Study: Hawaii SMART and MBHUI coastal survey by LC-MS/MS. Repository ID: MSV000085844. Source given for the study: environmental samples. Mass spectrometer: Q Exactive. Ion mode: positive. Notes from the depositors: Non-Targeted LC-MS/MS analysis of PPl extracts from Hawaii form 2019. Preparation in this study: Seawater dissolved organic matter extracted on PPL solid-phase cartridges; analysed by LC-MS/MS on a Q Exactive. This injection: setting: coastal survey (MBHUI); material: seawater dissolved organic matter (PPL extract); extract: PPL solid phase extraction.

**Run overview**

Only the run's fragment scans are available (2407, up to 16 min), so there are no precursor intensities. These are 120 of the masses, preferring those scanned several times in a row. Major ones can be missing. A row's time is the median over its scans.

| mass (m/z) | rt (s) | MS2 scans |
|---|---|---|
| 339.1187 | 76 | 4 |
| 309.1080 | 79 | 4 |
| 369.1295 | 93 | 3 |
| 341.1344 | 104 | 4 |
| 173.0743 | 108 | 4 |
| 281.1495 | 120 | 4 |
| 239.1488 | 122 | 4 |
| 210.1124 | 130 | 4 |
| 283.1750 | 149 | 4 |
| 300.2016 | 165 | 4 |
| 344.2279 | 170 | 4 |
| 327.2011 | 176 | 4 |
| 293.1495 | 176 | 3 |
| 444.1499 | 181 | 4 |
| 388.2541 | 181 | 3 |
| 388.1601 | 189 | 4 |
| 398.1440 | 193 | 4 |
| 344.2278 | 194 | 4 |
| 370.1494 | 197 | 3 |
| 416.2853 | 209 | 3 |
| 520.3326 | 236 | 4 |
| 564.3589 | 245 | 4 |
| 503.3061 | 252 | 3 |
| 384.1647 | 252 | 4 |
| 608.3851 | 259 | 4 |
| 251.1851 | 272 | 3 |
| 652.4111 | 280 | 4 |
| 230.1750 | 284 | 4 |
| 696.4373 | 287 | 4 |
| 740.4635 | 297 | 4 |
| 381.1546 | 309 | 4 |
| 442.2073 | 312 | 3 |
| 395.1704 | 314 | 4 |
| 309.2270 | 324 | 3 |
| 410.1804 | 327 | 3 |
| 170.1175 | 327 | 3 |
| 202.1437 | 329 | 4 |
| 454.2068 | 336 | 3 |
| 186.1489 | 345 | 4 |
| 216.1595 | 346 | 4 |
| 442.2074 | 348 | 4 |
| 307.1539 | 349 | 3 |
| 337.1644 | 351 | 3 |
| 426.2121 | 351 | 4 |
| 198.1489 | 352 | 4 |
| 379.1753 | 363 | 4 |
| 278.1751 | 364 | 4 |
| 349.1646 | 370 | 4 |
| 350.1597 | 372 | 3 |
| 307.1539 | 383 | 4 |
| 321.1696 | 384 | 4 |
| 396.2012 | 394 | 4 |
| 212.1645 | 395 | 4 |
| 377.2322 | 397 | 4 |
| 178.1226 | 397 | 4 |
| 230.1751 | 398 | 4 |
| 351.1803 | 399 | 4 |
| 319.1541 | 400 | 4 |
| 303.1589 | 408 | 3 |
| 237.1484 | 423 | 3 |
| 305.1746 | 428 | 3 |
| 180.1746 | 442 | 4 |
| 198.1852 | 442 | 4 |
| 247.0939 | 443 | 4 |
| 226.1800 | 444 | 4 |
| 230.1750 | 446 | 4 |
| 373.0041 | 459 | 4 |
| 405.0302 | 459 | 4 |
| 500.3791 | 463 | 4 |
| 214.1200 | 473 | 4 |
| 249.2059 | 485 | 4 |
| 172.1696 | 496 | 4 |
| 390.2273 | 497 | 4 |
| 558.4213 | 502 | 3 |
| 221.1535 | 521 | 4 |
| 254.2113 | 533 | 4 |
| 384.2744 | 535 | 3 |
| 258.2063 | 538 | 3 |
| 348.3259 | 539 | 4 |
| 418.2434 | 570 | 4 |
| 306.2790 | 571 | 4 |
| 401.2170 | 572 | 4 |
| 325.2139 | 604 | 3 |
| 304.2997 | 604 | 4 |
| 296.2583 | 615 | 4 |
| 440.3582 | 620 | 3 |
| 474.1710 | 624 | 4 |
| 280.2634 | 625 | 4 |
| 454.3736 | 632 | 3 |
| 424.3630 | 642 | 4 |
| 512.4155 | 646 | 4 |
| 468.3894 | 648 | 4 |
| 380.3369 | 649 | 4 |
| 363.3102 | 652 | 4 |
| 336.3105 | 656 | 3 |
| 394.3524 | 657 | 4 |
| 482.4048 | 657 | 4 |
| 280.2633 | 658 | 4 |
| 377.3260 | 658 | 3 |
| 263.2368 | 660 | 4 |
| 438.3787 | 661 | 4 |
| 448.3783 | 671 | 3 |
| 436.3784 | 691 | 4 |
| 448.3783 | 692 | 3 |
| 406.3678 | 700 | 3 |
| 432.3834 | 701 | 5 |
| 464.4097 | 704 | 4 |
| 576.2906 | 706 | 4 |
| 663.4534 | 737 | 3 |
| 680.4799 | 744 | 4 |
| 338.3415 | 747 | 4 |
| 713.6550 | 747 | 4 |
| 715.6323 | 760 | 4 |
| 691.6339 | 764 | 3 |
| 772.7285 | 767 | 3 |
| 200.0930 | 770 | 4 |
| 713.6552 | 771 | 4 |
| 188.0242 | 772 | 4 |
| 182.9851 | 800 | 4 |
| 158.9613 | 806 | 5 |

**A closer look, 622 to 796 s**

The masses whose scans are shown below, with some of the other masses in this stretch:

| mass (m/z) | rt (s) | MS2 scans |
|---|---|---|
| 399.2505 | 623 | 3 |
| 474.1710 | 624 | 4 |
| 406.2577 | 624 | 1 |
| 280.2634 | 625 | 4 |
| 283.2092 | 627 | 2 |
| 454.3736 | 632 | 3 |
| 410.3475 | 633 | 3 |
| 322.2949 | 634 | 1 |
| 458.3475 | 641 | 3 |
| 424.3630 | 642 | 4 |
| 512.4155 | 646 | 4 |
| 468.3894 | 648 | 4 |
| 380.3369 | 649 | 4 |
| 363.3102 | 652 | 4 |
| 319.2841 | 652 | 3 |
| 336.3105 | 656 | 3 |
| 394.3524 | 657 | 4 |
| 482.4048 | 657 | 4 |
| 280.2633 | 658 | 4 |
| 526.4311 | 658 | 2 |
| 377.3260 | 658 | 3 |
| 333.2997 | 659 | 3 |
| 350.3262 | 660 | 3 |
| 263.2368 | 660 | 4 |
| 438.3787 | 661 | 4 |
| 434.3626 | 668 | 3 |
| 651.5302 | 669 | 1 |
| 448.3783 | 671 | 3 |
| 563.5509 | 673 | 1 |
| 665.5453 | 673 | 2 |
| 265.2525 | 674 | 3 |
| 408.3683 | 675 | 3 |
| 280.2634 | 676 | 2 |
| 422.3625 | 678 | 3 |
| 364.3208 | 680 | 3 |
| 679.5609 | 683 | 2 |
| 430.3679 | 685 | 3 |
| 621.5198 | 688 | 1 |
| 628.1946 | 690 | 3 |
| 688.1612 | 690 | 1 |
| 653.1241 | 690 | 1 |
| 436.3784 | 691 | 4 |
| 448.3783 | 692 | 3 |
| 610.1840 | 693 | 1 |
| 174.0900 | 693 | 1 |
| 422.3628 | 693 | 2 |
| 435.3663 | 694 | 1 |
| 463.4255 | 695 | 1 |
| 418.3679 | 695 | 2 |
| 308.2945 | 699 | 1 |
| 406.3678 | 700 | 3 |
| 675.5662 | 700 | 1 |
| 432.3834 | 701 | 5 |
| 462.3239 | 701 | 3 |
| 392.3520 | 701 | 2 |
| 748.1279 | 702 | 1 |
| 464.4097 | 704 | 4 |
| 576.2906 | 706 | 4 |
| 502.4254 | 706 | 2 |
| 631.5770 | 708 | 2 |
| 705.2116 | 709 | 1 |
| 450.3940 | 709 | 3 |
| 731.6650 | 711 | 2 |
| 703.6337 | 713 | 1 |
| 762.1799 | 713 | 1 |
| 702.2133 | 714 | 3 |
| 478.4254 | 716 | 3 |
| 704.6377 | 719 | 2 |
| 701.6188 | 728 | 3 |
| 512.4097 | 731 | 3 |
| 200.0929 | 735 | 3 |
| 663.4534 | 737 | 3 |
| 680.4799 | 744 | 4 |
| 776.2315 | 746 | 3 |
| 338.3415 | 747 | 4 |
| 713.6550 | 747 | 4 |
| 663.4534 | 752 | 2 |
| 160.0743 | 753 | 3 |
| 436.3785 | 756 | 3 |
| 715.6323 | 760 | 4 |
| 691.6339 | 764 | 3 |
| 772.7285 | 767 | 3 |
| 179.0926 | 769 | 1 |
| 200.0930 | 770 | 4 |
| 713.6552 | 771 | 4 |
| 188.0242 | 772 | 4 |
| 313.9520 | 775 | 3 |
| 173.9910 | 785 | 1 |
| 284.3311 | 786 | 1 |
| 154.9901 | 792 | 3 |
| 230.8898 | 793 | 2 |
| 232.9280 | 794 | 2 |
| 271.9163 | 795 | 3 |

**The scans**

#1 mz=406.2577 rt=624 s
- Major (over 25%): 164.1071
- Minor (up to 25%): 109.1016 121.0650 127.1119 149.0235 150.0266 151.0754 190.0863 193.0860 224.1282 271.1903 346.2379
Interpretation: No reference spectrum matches. Ranked ion formulas (unconfirmed): C23H36NO5+, score 0.26. Precursor loses C2H4O2 to 346.2379. Fragments with one fitting formula: 164.1071 C10H14NO+, 149.0235 C8H5O3+, 127.1119 C8H15O+.

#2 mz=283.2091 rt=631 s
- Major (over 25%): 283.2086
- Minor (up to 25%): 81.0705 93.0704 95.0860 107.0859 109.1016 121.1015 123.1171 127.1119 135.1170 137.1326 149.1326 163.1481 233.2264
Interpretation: Ion formula probably C17H31OS+. Confidence 0.61.
Assigned peaks: m/z 81.0705 C6H9+ | m/z 93.0704 C7H9+ (C10H22OS lost) | m/z 95.0860 C7H11+ (C10H20OS lost) | m/z 107.0859 C8H11+ (C9H20OS lost) | m/z 109.1016 C8H13+ (C9H18OS lost) | m/z 121.1015 C9H13+ (C8H18OS lost) | m/z 123.1171 C9H15+ (C8H16OS lost) | m/z 127.1119 C8H15O+ (C9H16S lost) | m/z 135.1170 C10H15+ (C7H16OS lost) | m/z 137.1326 C10H17+ (C7H14OS lost) | m/z 149.1326 C11H17+ (C6H14OS lost) | m/z 163.1481 C12H19+ (C5H12OS lost) | m/z 233.2264 C17H29+ (H2OS lost) | m/z 283.2086 precursor

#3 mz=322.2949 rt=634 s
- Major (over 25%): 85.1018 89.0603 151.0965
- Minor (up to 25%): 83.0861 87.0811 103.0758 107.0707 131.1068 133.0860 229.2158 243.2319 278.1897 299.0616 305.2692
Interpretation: [M+NH4]+ of C17H36O4; a weak lead is 2-[2-(2-undecoxyethoxy)ethoxy]ethanol, CCCCCCCCCCCOCCOCCOCCO or something close to it. Confidence 0.65. Class: Organooxygen compounds.
Assigned peaks: m/z 83.0861 C6H11+ | m/z 85.1018 C6H13+ | m/z 87.0811 C5H11O+ | m/z 103.0758 C5H11O2+ | m/z 107.0707 C4H11O3+ | m/z 131.1068 C7H15O2+ | m/z 151.0965 C6H15O4+ (C11H25N lost) | m/z 243.2319 C15H31O2+ | m/z 305.2692 C17H37O4+ (NH3 lost)

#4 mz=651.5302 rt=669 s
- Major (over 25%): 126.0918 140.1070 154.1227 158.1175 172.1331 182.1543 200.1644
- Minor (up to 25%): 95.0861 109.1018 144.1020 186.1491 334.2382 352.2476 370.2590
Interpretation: Ion formula probably C38H71N2O6+. Confidence 0.62.
Assigned peaks: m/z 95.0861 C7H11+ | m/z 109.1018 C8H13+ | m/z 126.0918 C7H12NO+ | m/z 140.1070 C8H14NO+ | m/z 144.1020 C7H14NO2+ | m/z 154.1227 C9H16NO+ | m/z 158.1175 C8H16NO2+ | m/z 172.1331 C9H18NO2+ | m/z 182.1543 C11H20NO+ | m/z 186.1491 C10H20NO2+ | m/z 200.1644 C11H22NO2+ | m/z 334.2382 C20H32NO3+ | m/z 370.2590 C20H36NO5+

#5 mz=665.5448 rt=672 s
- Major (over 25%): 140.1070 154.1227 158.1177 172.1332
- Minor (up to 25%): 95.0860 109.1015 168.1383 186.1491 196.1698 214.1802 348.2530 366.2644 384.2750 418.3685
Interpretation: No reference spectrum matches. Ranked ion formulas (unconfirmed): C39H73N2O6+, score 0.09. Fragments with one fitting formula: 158.1177 C8H16NO2+, 154.1227 C9H16NO+, 140.1070 C8H14NO+, 109.1015 C8H13+, 95.0860 C7H11+.

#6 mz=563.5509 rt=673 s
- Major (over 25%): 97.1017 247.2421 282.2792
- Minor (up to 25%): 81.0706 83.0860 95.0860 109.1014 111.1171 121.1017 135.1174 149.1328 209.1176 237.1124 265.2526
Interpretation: Composition C36H71N2O2+; not identified further. A better scan would help confirm this. Confidence 0.97.
Assigned peaks: m/z 81.0706 C6H9+ | m/z 83.0860 C6H11+ | m/z 95.0860 C7H11+ | m/z 97.1017 C7H13+ | m/z 109.1014 C8H13+ | m/z 111.1171 C8H15+ | m/z 121.1017 C9H13+ | m/z 135.1174 C10H15+ | m/z 149.1328 C11H17+ | m/z 247.2421 C18H31+ | m/z 265.2526 C18H33O+ | m/z 282.2792 C18H36NO+

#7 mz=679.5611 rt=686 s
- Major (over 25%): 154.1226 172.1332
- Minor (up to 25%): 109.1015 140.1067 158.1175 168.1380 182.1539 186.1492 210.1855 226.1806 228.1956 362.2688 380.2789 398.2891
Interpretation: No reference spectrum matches. No formula scored well. Fragments with one fitting formula: 172.1332 C9H18NO2+, 154.1226 C9H16NO+, 109.1015 C8H13+.

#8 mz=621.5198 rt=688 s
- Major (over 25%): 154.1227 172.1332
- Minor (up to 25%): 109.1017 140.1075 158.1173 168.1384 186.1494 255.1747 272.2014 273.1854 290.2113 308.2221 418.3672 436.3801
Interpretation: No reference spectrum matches. Ranked ion formulas (unconfirmed): C37H69N2O5+, score 0.37. Fragments with one fitting formula: 168.1384 C10H18NO+, 154.1227 C9H16NO+, 140.1075 C8H14NO+, 109.1017 C8H13+.

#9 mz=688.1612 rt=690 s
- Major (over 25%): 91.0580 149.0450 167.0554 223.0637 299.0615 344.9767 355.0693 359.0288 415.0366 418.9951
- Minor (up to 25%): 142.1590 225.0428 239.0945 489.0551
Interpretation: Reads as siloxane background ion. Confidence 0.95.

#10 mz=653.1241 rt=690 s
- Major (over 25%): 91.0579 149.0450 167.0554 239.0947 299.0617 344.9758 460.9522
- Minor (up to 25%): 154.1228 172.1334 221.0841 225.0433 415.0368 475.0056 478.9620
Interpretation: Reads as siloxane background ion. Confidence 0.95.

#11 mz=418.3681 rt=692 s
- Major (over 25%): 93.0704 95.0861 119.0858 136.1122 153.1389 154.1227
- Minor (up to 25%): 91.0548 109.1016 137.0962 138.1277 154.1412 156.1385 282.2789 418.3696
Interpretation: Ion formula probably C27H48NO2+. Confidence 0.60.
Assigned peaks: m/z 91.0548 C7H7+ | m/z 93.0704 C7H9+ | m/z 95.0861 C7H11+ | m/z 109.1016 C8H13+ | m/z 119.0858 C9H11+ | m/z 136.1122 C9H14N+ | m/z 137.0962 C9H13O+ | m/z 138.1277 C9H16N+ | m/z 154.1227 C9H16NO+ | m/z 156.1385 C9H18NO+ | m/z 418.3696 precursor

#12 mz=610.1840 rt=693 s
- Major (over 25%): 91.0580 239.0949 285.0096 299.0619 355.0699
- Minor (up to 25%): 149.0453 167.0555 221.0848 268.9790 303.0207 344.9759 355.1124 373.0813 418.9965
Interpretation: Reads as siloxane background ion. Confidence 0.95.

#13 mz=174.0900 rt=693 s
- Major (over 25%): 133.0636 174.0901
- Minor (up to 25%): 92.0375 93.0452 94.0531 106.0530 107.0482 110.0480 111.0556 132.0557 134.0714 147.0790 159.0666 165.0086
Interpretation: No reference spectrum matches. No formula scored well. Precursor loses HCN to 147.0790. Fragments with one fitting formula: 159.0666 C8H7N4+, 134.0714 C7H8N3+, 132.0557 C7H6N3+.

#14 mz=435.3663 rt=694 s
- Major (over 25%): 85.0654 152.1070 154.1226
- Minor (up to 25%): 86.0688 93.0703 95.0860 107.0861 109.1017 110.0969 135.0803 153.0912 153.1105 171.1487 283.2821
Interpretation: Ion formula probably C27H48NO3+. What was isolated is the M+1 isotope of that ion. Confidence 0.57.

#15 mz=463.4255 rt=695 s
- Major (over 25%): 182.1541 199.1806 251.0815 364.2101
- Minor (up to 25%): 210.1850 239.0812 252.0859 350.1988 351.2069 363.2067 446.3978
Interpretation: Ion formula probably C29H55N2O2+. Confidence 0.83.
Assigned peaks: m/z 182.1541 C11H20NO+ | m/z 199.1806 C11H23N2O+ | m/z 210.1850 C13H24NO+

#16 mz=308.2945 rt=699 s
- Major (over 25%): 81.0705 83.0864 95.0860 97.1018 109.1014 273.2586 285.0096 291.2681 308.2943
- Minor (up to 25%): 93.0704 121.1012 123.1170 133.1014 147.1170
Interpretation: C20H38NO+; most likely C20H37NO as [M+H]+. No structure assigned. Confidence 0.88.
Assigned peaks: m/z 81.0705 C6H9+ | m/z 83.0864 C6H11+ | m/z 93.0704 C7H9+ | m/z 95.0860 C7H11+ | m/z 97.1018 C7H13+ | m/z 109.1014 C8H13+ (C12H25NO lost) | m/z 121.1012 C9H13+ (C11H25NO lost) | m/z 123.1170 C9H15+ (C11H23NO lost) | m/z 133.1014 C10H13+ | m/z 147.1170 C11H15+ | m/z 273.2586 C20H33+ (H2O + NH3 lost) | m/z 308.2943 precursor

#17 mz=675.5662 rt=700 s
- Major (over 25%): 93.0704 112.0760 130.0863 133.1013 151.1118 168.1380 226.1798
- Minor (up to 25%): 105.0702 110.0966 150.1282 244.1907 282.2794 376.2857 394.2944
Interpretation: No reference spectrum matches. No formula scored well. Fragments with one fitting formula: 151.1118 C10H15O+, 150.1282 C10H16N+, 133.1013 C10H13+, 130.0863 C6H12NO2+, 112.0760 C6H10NO+, 110.0966 C7H12N+, 105.0702 C8H9+, 93.0704 C7H9+.

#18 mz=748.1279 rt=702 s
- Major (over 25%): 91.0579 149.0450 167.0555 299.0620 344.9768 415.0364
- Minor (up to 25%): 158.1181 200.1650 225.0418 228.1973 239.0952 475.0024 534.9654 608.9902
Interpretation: Reads as siloxane background ion. Confidence 0.95.

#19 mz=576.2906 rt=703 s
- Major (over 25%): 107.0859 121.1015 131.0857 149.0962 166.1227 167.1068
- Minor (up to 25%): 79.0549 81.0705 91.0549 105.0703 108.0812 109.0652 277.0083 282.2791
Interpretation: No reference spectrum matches. Ranked ion formulas (unconfirmed): C29H42N3O9+, score 0.08. Fragments with one fitting formula: 166.1227 C10H16NO+, 149.0962 C10H13O+, 131.0857 C10H11+, 121.1015 C9H13+, 109.0652 C7H9O+, 108.0812 C7H10N+, 107.0859 C8H11+, 105.0703 C8H9+, 91.0549 C7H7+, 81.0705 C6H9+, 79.0549 C6H7+.

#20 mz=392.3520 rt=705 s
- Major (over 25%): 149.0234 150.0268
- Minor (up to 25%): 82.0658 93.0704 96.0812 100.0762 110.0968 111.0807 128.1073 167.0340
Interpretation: Ion formula probably C25H46NO2+. A better scan would help confirm this. Some main peaks are unassigned, so the spectrum may be mixed.

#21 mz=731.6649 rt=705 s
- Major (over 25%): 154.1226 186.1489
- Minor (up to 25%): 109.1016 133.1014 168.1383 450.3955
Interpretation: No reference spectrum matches. Ranked ion formulas (unconfirmed): C46H87N2O4+, score 0.39. Fragments with one fitting formula: 168.1383 C10H18NO+, 154.1226 C9H16NO+, 109.1016 C8H13+.

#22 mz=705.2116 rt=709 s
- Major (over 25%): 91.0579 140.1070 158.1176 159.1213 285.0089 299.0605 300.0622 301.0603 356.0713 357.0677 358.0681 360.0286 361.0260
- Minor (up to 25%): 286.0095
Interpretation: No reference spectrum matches. Ranked ion formulas (unconfirmed): C33H38FN2O12S+, score 0.81. If C33H38FN2O12S+: assigned product ions: 301.0603 C9H17O9S+, 158.1176 C8H16NO2+, 140.1070 C8H14NO+, 91.0579 C4H11S+.

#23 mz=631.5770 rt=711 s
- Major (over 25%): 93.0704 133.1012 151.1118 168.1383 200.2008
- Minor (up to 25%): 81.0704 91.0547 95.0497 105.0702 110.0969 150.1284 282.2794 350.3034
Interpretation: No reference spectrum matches. Ranked ion formulas (unconfirmed): C40H75N2O3+, score 0.72. The first would be C40H74N2O3 as [M+H]+. If C40H75N2O3+: assigned product ions: 282.2794 C18H36NO+, 200.2008 C12H26NO+, 168.1383 C10H18NO+, 151.1118 C10H15O+, 150.1284 C10H16N+, 133.1012 C10H13+, 110.0969 C7H12N+, 105.0702 C8H9+, 95.0497 C6H7O+, 93.0704 C7H9+, 91.0547 C7H7+, 81.0704 C6H9+.

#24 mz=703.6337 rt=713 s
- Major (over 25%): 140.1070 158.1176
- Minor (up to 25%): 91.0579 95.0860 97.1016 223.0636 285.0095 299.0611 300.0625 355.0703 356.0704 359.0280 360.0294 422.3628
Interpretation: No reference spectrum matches. No formula scored well. Fragments with one fitting formula: 158.1176 C8H16NO2+, 140.1070 C8H14NO+, 97.1016 C7H13+, 95.0860 C7H11+.

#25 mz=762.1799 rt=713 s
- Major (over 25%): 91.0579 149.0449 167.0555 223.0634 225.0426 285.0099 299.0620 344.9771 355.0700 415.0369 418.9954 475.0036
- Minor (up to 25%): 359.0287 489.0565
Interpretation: Reads as siloxane background ion. Confidence 0.95.

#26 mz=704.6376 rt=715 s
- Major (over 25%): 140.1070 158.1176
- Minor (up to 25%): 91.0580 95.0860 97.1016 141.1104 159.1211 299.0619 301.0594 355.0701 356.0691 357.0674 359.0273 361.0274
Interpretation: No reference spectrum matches. Ranked ion formulas (unconfirmed): C45H86NO2S+, score 0.52. If C45H86NO2S+: peaks explained: 158.1176 C8H16NO2+, 97.1016 C7H13+, 95.0860 C7H11+, 91.0580 C4H11S+.

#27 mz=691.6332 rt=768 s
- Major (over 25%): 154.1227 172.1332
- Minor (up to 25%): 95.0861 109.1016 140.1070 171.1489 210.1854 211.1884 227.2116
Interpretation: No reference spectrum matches. No formula scored well. Fragments with one fitting formula: 154.1227 C9H16NO+, 109.1016 C8H13+.

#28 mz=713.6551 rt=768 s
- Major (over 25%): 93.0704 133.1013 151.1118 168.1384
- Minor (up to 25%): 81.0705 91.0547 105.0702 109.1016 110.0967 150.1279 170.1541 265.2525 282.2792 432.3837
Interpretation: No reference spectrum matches. Ranked ion formulas (unconfirmed): C46H85N2O3+, score 0.67. The first would be C46H84N2O3 as [M+H]+. If C46H85N2O3+: assigned ions: 432.3837 C28H50NO2+, 282.2792 C18H36NO+, 265.2525 C18H33O+, 170.1541 C10H20NO+, 168.1384 C10H18NO+, 151.1118 C10H15O+, 150.1279 C10H16N+, 133.1013 C10H13+, 110.0967 C7H12N+, 109.1016 C8H13+, 105.0702 C8H9+, 93.0704 C7H9+, 91.0547 C7H7+, 81.0705 C6H9+.

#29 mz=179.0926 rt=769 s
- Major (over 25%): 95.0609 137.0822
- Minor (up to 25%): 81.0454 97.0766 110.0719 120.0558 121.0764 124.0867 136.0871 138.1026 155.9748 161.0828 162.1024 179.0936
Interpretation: C8H11N4O+; most likely C8H10N4O as [M+H]+. No structure assigned. Confidence 0.81.
Assigned peaks: m/z 81.0454 C4H5N2+ (C4H6N2O lost) | m/z 95.0609 C5H7N2+ (C3H4N2O lost) | m/z 97.0766 C5H9N2+ (C3H2N2O lost) | m/z 110.0719 C5H8N3+ (C3H3NO lost) | m/z 120.0558 C6H6N3+ (C2H5NO lost) | m/z 121.0764 C7H9N2+ (CH2N2O lost) | m/z 124.0867 C6H10N3+ (C2HNO lost) | m/z 136.0871 C7H10N3+ (HNCO lost) | m/z 137.0822 C6H9N4+ (C2H2O lost) | m/z 161.0828 C8H9N4+ (H2O lost) | m/z 179.0936 precursor

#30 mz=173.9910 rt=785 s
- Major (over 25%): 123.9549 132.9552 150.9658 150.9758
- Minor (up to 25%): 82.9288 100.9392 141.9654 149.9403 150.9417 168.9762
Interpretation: Reads as inorganic or metal-containing ion. Confidence 0.80.

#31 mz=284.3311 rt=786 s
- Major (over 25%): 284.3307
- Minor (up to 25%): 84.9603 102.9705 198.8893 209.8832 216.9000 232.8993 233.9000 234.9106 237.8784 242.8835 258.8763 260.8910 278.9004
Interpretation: Ion formula probably C19H42N+. The call may need more than this one scan.

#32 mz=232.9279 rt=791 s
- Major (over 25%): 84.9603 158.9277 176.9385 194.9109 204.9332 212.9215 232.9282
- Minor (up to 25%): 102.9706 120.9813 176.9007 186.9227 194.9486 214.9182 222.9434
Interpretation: Reads as inorganic or metal-containing ion. Confidence 0.80.

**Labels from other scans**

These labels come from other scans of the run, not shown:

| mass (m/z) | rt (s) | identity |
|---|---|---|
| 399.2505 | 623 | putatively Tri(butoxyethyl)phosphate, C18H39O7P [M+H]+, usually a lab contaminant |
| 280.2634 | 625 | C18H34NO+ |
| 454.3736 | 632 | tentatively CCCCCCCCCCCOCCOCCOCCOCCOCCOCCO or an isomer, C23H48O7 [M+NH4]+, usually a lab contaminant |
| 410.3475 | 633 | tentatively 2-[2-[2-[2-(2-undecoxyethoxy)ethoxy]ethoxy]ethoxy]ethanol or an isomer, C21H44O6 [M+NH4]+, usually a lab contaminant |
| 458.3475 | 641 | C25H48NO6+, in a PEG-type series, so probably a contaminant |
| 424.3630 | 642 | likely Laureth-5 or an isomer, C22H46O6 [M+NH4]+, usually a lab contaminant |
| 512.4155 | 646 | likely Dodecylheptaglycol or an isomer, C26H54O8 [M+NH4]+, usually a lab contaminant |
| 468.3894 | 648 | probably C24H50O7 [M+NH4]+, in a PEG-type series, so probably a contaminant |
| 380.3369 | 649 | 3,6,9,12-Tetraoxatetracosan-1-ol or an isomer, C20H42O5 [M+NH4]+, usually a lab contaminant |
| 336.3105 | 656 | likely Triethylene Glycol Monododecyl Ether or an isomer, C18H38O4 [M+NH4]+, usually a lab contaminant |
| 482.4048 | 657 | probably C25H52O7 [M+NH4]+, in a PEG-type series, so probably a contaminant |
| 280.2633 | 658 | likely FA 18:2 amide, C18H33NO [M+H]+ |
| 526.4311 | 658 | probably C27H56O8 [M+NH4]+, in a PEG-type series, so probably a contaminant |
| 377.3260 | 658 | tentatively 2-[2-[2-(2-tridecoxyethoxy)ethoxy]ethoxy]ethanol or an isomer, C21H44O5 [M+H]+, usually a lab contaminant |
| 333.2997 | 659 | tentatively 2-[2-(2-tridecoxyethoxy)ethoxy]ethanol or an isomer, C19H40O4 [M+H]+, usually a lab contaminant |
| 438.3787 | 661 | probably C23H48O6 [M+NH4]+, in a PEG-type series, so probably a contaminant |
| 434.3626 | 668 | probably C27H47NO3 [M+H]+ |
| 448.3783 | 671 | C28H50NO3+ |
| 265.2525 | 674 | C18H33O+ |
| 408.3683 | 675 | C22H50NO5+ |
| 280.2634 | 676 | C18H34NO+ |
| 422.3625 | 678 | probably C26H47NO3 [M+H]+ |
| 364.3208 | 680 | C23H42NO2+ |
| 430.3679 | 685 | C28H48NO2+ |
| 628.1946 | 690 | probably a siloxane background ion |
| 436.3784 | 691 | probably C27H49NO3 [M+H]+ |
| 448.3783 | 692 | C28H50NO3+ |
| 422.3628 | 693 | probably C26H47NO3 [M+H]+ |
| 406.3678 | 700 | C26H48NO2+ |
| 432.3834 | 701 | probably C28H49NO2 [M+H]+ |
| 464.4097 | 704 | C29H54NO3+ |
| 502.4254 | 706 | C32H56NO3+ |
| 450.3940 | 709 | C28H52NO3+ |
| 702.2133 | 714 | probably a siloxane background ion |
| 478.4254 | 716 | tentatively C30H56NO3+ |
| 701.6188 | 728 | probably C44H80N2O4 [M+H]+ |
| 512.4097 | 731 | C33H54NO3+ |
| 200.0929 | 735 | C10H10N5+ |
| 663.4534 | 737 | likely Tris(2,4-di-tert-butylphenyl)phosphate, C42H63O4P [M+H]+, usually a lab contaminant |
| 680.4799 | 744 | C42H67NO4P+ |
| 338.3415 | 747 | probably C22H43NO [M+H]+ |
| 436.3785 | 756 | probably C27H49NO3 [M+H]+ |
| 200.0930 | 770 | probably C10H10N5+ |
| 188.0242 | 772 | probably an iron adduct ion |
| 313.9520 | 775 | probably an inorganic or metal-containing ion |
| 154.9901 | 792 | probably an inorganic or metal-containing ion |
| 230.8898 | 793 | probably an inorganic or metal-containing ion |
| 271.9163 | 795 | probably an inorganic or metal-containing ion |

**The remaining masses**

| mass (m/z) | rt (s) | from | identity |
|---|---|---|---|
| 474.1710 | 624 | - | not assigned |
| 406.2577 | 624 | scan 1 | not assigned |
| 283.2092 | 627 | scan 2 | tentatively C17H31OS+ |
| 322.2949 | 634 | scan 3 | tentatively 2-[2-(2-undecoxyethoxy)ethoxy]ethanol or an isomer, C17H36O4 [M+NH4]+, usually a lab contaminant |
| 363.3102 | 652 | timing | probably [M+H]+ of the molecule that gives 380.3369 (3,6,9,12-Tetraoxatetracosan-1-ol or an isomer), usually a lab contaminant |
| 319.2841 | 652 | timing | probably [M+H]+ of the molecule that gives 336.3105 (likely Triethylene Glycol Monododecyl Ether or an isomer), usually a lab contaminant |
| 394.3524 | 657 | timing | probably [M+NH4]+ of the molecule that gives 377.3260 (C21H44O5), usually a lab contaminant |
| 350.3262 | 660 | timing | probably [M+NH4]+ of the molecule that gives 333.2997 (tentatively 2-[2-(2-tridecoxyethoxy)ethoxy]ethanol or an isomer), usually a lab contaminant |
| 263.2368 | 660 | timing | probably [M+H-NH3]+ of the molecule that gives 280.2633 (likely FA 18:2 amide) |
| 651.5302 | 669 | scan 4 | tentatively C38H71N2O6+ |
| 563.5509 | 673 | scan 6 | probably C36H71N2O2+ |
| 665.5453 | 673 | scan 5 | not assigned |
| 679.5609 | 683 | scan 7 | not assigned |
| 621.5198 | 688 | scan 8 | not assigned |
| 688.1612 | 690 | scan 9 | probably a siloxane background ion |
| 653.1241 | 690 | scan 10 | probably a siloxane background ion |
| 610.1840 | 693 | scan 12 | probably a siloxane background ion |
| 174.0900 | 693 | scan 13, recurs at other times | not assigned (perhaps background, or a peak's tail) |
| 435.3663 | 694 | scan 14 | perhaps an isotope peak of C27H48NO3+ |
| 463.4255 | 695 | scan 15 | tentatively C29H55N2O2+ |
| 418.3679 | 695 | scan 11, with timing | probably [M+H-H2O]+ of the molecule that gives 436.3784 (C27H49NO3) |
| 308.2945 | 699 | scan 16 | probably C20H37NO [M+H]+ |
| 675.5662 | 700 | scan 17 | not assigned |
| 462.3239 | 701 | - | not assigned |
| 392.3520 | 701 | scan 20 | tentatively C25H46NO2+ (the spectrum may be mixed) |
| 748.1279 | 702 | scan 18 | probably a siloxane background ion |
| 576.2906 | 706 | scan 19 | not assigned |
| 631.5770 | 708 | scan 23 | not assigned |
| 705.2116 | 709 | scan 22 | not assigned |
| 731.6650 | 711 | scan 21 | not assigned |
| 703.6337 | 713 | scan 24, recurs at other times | not assigned (perhaps background, or a peak's tail) |
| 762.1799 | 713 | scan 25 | probably a siloxane background ion |
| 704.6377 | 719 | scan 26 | not assigned |
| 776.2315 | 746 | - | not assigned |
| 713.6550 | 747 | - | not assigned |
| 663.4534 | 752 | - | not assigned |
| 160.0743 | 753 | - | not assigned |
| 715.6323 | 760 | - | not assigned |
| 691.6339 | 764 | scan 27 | not assigned |
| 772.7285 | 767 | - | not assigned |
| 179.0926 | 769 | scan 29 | probably C8H10N4O [M+H]+ |
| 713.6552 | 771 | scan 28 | not assigned |
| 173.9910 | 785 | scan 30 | probably an inorganic or metal-containing ion |
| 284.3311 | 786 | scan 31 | tentatively C19H42N+ |
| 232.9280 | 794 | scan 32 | probably an inorganic or metal-containing ion |

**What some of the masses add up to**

- At 649 s, 2 masses probably come from one molecule, 3,6,9,12-Tetraoxatetracosan-1-ol or an isomer (C20H42O5), usually a lab contaminant: 380.3369 [M+NH4]+ and 363.3102 [M+H]+.
- At 656 s, 2 masses probably come from one molecule, likely Triethylene Glycol Monododecyl Ether or an isomer (C18H38O4), usually a lab contaminant: 336.3105 [M+NH4]+ and 319.2841 [M+H]+.
- At 658 s, 2 masses probably come from one molecule, likely FA 18:2 amide (C18H33NO): 280.2633 [M+H]+ and 263.2368 [M+H-NH3]+.
- At 658 s, 2 masses probably come from one molecule, tentatively 2-[2-[2-(2-tridecoxyethoxy)ethoxy]ethoxy]ethanol or an isomer (C21H44O5), usually a lab contaminant: 377.3260 [M+H]+ and 394.3524 [M+NH4]+.
- At 659 s, 2 masses probably come from one molecule, tentatively 2-[2-(2-tridecoxyethoxy)ethoxy]ethanol or an isomer (C19H40O4), usually a lab contaminant: 333.2997 [M+H]+ and 350.3262 [M+NH4]+.
- At 691 s, 2 masses probably come from one molecule, C27H49NO3: 436.3784 [M+H]+ and 418.3679 [M+H-H2O]+.